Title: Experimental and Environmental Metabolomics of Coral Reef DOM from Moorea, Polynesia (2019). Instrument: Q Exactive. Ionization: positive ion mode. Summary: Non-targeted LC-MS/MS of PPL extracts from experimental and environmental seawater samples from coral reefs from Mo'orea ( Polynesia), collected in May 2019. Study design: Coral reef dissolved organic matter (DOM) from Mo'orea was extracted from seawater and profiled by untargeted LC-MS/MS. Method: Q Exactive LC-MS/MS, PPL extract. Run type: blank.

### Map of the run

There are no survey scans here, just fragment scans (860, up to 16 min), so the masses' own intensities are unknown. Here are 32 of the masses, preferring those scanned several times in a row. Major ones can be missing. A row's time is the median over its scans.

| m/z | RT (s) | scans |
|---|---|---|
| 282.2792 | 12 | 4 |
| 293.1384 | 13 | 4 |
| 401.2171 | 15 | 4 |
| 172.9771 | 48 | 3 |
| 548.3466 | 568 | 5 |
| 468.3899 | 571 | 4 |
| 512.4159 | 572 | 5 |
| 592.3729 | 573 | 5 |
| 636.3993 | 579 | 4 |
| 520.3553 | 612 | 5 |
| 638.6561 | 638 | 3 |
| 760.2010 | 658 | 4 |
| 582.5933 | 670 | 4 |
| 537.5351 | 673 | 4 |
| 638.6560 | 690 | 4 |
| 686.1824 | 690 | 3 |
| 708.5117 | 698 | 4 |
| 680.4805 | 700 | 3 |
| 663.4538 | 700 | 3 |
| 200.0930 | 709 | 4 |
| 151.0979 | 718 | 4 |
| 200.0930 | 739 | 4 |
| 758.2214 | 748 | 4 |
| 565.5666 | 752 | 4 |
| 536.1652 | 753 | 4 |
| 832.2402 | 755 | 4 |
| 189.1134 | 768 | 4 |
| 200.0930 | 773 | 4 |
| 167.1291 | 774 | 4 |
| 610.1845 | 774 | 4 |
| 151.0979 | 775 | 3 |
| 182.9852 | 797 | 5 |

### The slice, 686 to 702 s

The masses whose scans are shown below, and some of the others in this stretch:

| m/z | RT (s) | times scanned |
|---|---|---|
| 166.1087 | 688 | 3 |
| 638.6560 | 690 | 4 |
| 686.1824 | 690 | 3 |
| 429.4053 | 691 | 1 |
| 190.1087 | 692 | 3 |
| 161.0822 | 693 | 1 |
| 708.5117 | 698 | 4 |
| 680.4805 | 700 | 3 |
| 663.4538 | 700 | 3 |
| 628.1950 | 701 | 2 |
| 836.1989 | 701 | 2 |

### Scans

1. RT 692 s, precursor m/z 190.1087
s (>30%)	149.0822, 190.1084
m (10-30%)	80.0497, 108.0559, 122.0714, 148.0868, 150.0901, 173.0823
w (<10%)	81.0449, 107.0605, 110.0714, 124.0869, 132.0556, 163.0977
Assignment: Composition C9H12N5+; not identified further.
Fragment ions: 80.0497 C5H6N+ (C4H6N4 lost); 81.0449 C4H5N2+ (C5H7N3 lost); 107.0605 C6H7N2+ (C3H5N3 lost); 108.0559 C5H6N3+ (C4H6N2 lost); 110.0714 C5H8N3+ (C4H4N2 lost); 122.0714 C6H8N3+ (C3H4N2 lost); 124.0869 C6H10N3+ (C3H2N2 lost); 132.0556 C7H6N3+ (C2H6N2 lost); 148.0868 C8H10N3+ (CH2N2 lost); 149.0822 C7H9N4+ (C2H3N lost); 150.0901 C7H10N4+•; 163.0977 C8H11N4+ (HCN lost); 173.0823 C9H9N4+ (NH3 lost); 190.1084 C9H12N5+ (precursor)

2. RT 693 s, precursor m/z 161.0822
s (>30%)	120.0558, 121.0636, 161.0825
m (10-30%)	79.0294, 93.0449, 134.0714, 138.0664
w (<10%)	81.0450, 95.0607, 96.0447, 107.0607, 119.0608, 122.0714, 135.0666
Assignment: Composition C8H9N4+; not identified further.
Fragment ions: 79.0294 C4H3N2+ (C4H6N2 lost); 93.0449 C5H5N2+ (C3H4N2 lost); 120.0558 C6H6N3+ (C2H3N lost); 121.0636 C6H7N3+•; 134.0714 C7H8N3+ (HCN lost); 161.0825 C8H9N4+ (precursor)

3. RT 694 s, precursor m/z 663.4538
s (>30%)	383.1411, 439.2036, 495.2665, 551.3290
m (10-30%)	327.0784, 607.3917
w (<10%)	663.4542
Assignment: [M+H]+, C42H63O4P, CC(C)(C)c1cc(C(C)(C)C)ccc1OP(=O)(Oc1ccc(C(C)(C)C)cc1C(C)(C)C)Oc1ccc(C(C)(C)C)cc1C(C)(C)C, Tris(2,4-di-tert-butylphenyl)phosphate [level 2].
Fragment ions: 383.1411 C22H24O4P+; 439.2036 C26H32O4P+; 495.2665 C30H40O4P+ (C12H24 lost); 551.3290 C34H48O4P+ (C8H16 lost); 607.3917 C38H56O4P+ (C4H8 lost); 663.4542 C42H64O4P+ (precursor)

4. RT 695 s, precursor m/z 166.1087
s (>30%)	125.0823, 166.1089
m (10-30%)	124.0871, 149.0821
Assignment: Composition C7H12N5+; not identified further.
Fragment ions: 124.0871 C6H10N3+ (CH2N2 lost); 125.0823 C5H9N4+ (C2H3N lost); 149.0821 C7H9N4+ (NH3 lost); 166.1089 C7H12N5+ (precursor)

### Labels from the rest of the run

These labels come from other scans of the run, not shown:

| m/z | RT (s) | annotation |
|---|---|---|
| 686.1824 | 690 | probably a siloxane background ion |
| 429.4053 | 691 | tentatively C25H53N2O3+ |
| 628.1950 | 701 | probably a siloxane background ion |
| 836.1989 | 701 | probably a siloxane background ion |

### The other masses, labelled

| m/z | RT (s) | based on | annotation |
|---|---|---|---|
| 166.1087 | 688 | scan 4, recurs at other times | C7H12N5+ (perhaps background, or a peak's tail) |
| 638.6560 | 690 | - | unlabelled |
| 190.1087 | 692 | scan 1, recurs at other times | C9H12N5+ (perhaps background, or a peak's tail) |
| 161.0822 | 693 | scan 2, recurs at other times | C8H9N4+ (perhaps background, or a peak's tail) |
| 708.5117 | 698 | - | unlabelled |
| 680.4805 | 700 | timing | probably [M+NH4]+ of the molecule that gives 663.4538 (putatively Tris(2,4-di-tert-butylphenyl)phosphate), usually a lab contaminant |
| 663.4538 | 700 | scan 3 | putatively Tris(2,4-di-tert-butylphenyl)phosphate, C42H63O4P [M+H]+, usually a lab contaminant |

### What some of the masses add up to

- At 700 s, 2 masses probably come from one molecule, putatively Tris(2,4-di-tert-butylphenyl)phosphate (C42H63O4P), usually a lab contaminant: 663.4538 [M+H]+ and 680.4805 [M+NH4]+.